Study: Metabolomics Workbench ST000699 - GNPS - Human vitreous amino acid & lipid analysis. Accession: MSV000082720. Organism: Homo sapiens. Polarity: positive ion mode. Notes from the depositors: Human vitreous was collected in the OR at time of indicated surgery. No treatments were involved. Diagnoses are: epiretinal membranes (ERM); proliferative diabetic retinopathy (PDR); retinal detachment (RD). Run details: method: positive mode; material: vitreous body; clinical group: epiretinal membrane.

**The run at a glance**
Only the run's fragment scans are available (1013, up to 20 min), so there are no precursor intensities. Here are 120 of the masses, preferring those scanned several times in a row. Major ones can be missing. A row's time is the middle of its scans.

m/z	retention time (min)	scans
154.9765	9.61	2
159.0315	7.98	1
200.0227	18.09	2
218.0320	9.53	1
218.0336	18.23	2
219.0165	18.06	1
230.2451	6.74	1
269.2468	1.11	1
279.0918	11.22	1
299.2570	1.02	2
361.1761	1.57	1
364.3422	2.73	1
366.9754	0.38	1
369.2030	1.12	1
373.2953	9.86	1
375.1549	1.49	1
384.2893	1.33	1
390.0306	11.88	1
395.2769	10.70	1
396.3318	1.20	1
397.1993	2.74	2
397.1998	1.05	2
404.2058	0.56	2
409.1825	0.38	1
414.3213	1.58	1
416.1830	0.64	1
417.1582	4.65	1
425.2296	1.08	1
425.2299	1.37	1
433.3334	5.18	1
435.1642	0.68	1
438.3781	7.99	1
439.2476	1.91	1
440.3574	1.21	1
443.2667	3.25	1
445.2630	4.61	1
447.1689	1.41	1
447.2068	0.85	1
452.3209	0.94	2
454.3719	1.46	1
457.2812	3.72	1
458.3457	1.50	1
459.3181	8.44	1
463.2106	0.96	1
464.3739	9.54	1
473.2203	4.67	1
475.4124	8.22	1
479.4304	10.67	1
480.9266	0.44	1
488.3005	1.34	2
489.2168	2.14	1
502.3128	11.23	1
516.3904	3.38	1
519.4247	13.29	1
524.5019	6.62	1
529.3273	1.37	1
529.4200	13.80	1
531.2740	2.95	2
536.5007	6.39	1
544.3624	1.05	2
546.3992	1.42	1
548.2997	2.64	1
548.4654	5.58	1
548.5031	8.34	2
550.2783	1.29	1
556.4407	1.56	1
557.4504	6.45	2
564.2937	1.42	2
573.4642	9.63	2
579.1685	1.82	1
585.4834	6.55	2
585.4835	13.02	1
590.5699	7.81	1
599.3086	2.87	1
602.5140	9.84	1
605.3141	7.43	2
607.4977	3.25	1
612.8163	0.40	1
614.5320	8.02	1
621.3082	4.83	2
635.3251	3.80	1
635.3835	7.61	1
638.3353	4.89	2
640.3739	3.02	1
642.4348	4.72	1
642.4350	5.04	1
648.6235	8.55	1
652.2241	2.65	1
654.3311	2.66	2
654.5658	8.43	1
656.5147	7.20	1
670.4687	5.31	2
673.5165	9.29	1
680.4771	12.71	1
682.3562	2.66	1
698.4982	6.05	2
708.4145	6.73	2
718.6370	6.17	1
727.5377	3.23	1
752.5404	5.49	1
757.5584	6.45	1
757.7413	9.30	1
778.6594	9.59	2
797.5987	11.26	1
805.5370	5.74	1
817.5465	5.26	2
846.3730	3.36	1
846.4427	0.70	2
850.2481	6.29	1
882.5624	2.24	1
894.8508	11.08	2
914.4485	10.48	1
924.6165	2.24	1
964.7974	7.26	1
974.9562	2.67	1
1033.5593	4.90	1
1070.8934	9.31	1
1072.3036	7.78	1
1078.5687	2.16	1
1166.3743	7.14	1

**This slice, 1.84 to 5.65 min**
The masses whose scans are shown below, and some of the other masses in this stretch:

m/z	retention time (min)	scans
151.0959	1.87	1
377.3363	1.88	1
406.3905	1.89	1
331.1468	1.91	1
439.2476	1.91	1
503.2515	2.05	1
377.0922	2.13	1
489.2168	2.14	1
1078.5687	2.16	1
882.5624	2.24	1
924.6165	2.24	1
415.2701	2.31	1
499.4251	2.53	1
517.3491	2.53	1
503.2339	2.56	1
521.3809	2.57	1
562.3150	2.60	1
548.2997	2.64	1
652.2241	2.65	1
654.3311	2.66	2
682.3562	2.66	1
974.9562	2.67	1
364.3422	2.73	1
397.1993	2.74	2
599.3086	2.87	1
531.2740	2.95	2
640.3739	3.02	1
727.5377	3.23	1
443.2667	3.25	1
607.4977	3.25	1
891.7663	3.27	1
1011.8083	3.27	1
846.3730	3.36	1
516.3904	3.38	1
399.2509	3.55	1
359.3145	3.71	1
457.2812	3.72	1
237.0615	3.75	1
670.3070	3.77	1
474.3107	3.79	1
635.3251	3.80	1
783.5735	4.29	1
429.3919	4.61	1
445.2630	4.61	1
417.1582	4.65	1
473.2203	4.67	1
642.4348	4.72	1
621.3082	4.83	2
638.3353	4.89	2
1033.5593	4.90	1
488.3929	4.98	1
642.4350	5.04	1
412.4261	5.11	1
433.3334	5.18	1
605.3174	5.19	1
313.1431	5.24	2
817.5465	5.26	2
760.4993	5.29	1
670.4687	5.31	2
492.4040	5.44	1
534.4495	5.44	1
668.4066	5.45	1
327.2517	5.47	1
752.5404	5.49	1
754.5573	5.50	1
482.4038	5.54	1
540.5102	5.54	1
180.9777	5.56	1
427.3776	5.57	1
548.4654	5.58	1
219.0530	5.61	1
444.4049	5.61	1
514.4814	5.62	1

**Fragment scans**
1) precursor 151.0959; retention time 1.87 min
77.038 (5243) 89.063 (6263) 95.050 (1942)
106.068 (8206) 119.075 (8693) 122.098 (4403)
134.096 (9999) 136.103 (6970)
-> Likely formula C6H14O4 ([M+H]+, ion C6H15O4+).

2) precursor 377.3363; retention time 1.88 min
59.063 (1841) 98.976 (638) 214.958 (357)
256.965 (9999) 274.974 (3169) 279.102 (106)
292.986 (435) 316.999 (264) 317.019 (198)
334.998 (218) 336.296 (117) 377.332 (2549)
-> The ion is C20H45N2O4+. This ion alone may not settle the call. Much of the strong signal is not assigned to this ion.

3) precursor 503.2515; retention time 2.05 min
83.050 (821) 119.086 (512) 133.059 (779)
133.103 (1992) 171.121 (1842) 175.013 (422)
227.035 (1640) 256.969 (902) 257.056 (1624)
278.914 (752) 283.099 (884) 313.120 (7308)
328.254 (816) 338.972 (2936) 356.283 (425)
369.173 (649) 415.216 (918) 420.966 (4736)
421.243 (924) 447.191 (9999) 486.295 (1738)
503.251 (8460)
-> Likely CCOC(=O)C(CCc1ccccc1)NC1CCc2ccccc2N(CC(=O)OC(C)(C)C)C1=O or a close isomer (C28H36N2O5, [M+Na]+). Estimated probability 0.70.
Annotated peaks: 503.251: C28H36N2NaO5+ (precursor); 447.191: C24H28N2NaO5+ (C4H8 lost); 227.035: C13H7O4+; 119.086: C9H11+; 83.050: C5H7O+

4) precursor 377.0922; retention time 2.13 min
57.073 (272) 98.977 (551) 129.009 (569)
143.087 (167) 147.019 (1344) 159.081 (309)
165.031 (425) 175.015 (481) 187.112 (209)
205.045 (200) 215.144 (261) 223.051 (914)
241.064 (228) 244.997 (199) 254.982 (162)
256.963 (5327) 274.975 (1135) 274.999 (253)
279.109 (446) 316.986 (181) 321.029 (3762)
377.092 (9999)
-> Reads as iron adduct ion (FeC17H23NO5+). Estimated probability 0.82.

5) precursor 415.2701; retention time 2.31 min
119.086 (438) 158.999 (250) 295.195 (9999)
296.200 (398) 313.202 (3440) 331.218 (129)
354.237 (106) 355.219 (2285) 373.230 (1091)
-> Ranked ion formulas (unconfirmed): C23H35N4O3+, score 0.17. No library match.

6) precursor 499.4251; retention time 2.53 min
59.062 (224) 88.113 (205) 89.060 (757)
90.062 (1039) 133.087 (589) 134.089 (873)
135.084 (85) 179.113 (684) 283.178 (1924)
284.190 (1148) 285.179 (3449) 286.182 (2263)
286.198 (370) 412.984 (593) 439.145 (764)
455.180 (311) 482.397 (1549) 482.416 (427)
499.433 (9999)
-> Low-mass fragments fit 89.060 C4H9O2+, 88.113 C5H14N+. Formula: undetermined. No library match.

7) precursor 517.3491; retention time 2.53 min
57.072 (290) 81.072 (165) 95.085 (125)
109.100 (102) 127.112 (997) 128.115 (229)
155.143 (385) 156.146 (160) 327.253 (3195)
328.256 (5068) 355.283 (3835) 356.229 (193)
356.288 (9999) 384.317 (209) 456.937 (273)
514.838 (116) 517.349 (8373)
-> The ion is C26H54KO7+. This ion alone may not settle the call.

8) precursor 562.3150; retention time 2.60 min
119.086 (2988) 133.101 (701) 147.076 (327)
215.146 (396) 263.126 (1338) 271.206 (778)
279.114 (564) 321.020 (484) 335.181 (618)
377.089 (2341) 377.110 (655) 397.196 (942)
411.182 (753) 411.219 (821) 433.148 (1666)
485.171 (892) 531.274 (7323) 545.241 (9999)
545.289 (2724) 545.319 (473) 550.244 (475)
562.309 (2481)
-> Mass differences fit NH3 to 545.289, CH5N to 531.274. Low-mass fragments fit 133.101 C10H13+, 119.086 C9H11+. Formula: undetermined. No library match.

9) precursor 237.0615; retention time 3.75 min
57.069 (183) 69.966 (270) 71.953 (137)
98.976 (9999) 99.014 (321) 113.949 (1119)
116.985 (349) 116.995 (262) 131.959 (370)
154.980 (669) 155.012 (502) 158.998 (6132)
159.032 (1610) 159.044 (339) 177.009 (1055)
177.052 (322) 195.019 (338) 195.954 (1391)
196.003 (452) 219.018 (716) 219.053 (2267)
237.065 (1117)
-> Likely metal adduct ion. Estimated probability 0.56.

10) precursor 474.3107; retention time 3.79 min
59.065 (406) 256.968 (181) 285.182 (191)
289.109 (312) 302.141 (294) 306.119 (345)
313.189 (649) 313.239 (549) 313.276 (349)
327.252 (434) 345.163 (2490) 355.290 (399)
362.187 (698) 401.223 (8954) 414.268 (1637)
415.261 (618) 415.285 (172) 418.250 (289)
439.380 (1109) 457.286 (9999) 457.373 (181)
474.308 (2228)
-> Mass differences fit NH3 to 457.286. Ranked ion formulas (unconfirmed): C30H40N3O2+, score 0.81. Under C30H40N3O2+: assigned product ions: 457.286 C30H37N2O2+, 401.223 C26H29N2O2+, 362.187 C22H24N3O2+, 313.189 C19H25N2O2+. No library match.

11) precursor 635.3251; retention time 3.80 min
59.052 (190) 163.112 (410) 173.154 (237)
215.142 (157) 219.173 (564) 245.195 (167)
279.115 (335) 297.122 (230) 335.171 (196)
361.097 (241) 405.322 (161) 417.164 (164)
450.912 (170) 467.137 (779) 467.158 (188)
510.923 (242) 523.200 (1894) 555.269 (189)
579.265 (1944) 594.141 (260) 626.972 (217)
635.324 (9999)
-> Mass differences fit C4H8 to 579.265. Low-mass fragments fit 173.154 C10H21O2+. Formula: undetermined. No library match.

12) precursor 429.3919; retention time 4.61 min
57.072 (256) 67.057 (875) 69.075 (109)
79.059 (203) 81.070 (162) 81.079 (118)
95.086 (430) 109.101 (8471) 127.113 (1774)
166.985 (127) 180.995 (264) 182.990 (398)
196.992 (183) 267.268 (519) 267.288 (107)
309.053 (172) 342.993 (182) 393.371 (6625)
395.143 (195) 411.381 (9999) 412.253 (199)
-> Mass differences fit H2O to 411.381, 2 H2O to 393.371. Low-mass fragments fit 109.101 C8H13+. Formula: undetermined. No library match.

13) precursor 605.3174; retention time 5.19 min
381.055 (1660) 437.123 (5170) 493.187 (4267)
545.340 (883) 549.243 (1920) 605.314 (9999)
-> Tentative composition C33H51O6P2+. This ion alone may not settle the call.

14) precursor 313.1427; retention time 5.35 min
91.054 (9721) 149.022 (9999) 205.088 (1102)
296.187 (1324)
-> Tentative composition C19H21O4+. This scan alone may not settle the call.

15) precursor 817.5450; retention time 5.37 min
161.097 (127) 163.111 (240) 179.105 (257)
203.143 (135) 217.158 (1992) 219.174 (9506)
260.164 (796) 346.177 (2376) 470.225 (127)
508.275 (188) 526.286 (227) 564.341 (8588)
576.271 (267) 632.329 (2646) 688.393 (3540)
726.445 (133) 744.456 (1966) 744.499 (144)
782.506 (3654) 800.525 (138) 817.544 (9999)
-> Likely formula C48H69N3O7 ([M+NH4]+, ion C48H73N4O7+). Estimated probability 0.74. Class: Benzene and substituted derivatives.
Candidates for C48H69N3O7 [M+NH4]+, with the chance of each: CC(C)(C)c1cc(Cn2c(=O)n(Cc3cc(C(C)(C)C)c(O)c(C(C)(C)C)c3)c(=O)n(C(O)c3cc(C(C)(C)C)c(O)c(C(C)(C)C)c3)c2=O)cc(C(C)(C)C)c1O (in silico) (12%); CC(C)(C)c1cc(Cn2c(=O)n(Cc3cc(C(C)(C)C)c(O)c(C(C)(C)C)c3)c(=O)n(Cc3cc(C(C)(C)C)c(O)c(C(C)(C)CO)c3)c2=O)cc(C(C)(C)C)c1O (in silico) (4%); other (84%)
Annotated peaks: 817.544: C48H73N4O7+ (precursor); 782.506: C48H68N3O6+ (H2O + NH3 lost); 744.456: C44H62N3O7+ (C4H11N lost); 688.393: C40H54N3O7+; 564.341: C33H46N3O5+; 346.177: C18H24N3O4+; 260.164: C16H22NO2+; 219.174: C15H23O+; 217.158: C15H21O+

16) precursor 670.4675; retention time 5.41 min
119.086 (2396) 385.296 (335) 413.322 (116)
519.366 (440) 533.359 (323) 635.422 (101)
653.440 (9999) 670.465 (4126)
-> Likely formula C40H60O7 ([M+NH4]+, ion C40H64NO7+). Estimated probability 0.79.
Annotated peaks: 670.465: C40H64NO7+ (precursor); 653.440: C40H61O7+ (NH3 lost); 519.366: C31H51O6+; 119.086: C9H11+

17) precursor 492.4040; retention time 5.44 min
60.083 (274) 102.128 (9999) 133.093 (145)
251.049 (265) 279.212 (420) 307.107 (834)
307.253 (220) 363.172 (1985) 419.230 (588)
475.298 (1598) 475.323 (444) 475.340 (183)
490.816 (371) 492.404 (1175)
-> Low-mass fragments fit 102.128 C6H16N+. Ranked ion formulas (unconfirmed): C30H54NO4+, score 0.16. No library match.

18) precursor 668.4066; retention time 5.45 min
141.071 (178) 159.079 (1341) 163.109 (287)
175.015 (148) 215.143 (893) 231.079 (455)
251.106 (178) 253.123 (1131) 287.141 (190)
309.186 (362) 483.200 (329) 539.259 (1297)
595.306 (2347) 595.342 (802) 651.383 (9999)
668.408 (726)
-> Mass differences fit NH3 to 651.383. Ranked ion formulas (unconfirmed): C32H59N3NaO10+, score 0.16. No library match.

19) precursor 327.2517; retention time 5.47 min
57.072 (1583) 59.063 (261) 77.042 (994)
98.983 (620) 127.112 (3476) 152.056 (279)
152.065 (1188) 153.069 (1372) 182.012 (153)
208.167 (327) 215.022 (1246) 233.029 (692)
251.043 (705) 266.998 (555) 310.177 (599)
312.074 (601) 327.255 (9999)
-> Tentative composition C19H35O4+. May be an in-source fragment.

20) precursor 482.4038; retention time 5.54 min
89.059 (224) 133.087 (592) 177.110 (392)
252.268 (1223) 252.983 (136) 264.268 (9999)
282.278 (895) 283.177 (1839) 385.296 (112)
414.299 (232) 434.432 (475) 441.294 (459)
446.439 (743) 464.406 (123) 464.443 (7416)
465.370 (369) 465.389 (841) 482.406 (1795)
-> Tentative composition C25H56NO7+. The call may need more than this one scan. Estimated probability 0.62.
Annotated peaks: 482.406: C25H56NO7+ (precursor); 283.177: C12H27O7+; 264.268: C18H34N+; 252.268: C17H34N+

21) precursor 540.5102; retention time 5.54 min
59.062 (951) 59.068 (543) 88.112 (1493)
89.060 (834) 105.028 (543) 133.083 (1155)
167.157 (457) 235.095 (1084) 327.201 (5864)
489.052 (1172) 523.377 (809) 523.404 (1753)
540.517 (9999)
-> Low-mass fragments fit 89.060 C4H9O2+, 88.112 C5H14N+. Formula: undetermined. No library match.

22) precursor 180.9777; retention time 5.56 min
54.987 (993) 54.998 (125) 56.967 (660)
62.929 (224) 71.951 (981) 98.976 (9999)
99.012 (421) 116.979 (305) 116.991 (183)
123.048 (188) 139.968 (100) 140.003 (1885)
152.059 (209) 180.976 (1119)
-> Likely inorganic or metal-containing ion. Estimated probability 0.80.

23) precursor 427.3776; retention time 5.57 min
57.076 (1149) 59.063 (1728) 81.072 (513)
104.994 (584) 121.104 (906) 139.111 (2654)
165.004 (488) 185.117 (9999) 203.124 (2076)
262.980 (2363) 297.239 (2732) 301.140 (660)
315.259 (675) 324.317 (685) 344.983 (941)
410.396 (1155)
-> The ion is C26H51O4+. This scan alone may not settle the call.

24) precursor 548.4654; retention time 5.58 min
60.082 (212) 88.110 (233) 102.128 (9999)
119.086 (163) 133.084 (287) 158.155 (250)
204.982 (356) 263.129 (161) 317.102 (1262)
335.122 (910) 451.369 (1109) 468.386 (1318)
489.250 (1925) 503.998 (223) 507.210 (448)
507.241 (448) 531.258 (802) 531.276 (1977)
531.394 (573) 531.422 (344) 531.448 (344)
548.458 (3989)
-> Low-mass fragments fit 102.128 C6H16N+. Ranked ion formulas (unconfirmed): C34H62NO4+, score 0.08. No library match.

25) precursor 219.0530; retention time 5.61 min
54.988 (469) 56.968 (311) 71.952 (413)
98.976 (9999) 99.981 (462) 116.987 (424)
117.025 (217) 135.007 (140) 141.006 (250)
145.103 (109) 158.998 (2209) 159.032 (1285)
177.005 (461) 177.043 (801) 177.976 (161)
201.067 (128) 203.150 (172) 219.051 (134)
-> Likely metal adduct ion. Estimated probability 0.60.

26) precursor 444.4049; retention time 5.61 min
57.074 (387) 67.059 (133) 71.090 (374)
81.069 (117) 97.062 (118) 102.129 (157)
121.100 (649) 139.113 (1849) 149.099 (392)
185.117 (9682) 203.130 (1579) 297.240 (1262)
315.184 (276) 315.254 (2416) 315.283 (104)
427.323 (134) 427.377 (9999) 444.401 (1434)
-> The ion is C26H54NO4+. Estimated probability 1.00.
Annotated peaks: 444.401: C26H54NO4+ (precursor); 427.377: C26H51O4+ (NH3 lost); 315.254: C18H35O4+; 185.117: C10H17O3+; 139.113: C9H15O+; 121.100: C9H13+

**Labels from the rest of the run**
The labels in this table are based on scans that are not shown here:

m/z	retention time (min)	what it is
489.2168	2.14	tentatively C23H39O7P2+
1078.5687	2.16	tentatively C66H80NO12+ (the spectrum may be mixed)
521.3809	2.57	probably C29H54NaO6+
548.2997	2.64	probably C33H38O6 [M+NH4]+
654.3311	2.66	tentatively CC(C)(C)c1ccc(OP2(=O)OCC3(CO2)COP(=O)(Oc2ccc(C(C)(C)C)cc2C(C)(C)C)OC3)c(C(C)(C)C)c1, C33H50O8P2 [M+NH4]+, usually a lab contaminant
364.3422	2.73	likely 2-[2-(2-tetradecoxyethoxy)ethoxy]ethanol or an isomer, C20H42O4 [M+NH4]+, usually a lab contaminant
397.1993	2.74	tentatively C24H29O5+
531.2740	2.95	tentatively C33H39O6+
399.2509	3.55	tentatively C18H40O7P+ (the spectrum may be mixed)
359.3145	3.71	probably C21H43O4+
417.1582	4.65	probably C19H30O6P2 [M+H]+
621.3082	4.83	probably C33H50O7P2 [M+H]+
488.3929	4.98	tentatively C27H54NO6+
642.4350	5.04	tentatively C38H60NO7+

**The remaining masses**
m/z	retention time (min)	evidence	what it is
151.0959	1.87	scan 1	probably C6H14O4 [M+H]+
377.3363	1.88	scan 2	probably C20H45N2O4+ (the spectrum may be mixed)
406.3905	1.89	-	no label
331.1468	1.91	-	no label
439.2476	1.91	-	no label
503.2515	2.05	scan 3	likely CCOC(=O)C(CCc1ccccc1)NC1CCc2ccccc2N(CC(=O)OC(C)(C)C)C1=O or an isomer, C28H36N2O5 [M+Na]+
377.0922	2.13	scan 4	probably an iron adduct ion
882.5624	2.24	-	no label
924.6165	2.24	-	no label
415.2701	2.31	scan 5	no label
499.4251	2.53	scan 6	no label
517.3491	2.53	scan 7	probably C26H54KO7+
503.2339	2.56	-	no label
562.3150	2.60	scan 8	no label
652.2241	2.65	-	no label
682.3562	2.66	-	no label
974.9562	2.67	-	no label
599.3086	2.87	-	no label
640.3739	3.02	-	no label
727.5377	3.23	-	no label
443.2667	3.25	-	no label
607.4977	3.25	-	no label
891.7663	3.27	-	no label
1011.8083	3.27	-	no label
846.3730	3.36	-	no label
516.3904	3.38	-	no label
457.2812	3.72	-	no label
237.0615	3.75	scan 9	probably a metal adduct ion
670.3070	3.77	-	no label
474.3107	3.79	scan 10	no label
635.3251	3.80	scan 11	no label
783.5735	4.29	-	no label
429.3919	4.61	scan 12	no label
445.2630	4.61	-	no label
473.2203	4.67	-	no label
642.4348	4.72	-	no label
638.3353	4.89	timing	probably [M+NH4]+ of the molecule that gives 621.3082 (C33H50O7P2)
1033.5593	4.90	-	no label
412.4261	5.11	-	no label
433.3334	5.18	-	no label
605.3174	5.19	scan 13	tentatively C33H51O6P2+
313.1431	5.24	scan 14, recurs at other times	tentatively C19H21O4+ (perhaps background, or a peak's tail)
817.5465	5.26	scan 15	probably C48H69N3O7 [M+NH4]+
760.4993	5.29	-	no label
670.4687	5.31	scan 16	probably C40H60O7 [M+NH4]+
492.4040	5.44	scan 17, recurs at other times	no label (perhaps background, or a peak's tail)
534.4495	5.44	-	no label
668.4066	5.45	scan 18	no label
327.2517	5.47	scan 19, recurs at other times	tentatively C19H35O4+ (perhaps background, or a peak's tail)
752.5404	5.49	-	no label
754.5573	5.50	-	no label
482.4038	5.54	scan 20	tentatively C25H56NO7+
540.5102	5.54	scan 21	no label
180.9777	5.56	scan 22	probably an inorganic or metal-containing ion
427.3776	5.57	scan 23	probably C26H51O4+
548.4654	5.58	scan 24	no label
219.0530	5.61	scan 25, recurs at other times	probably a metal adduct ion (perhaps background, or a peak's tail)
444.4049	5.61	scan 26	C26H54NO4+
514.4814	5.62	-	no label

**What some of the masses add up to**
- At 4.83 min, 2 masses probably come from one molecule, C33H50O7P2: 621.3082 [M+H]+ and 638.3353 [M+NH4]+.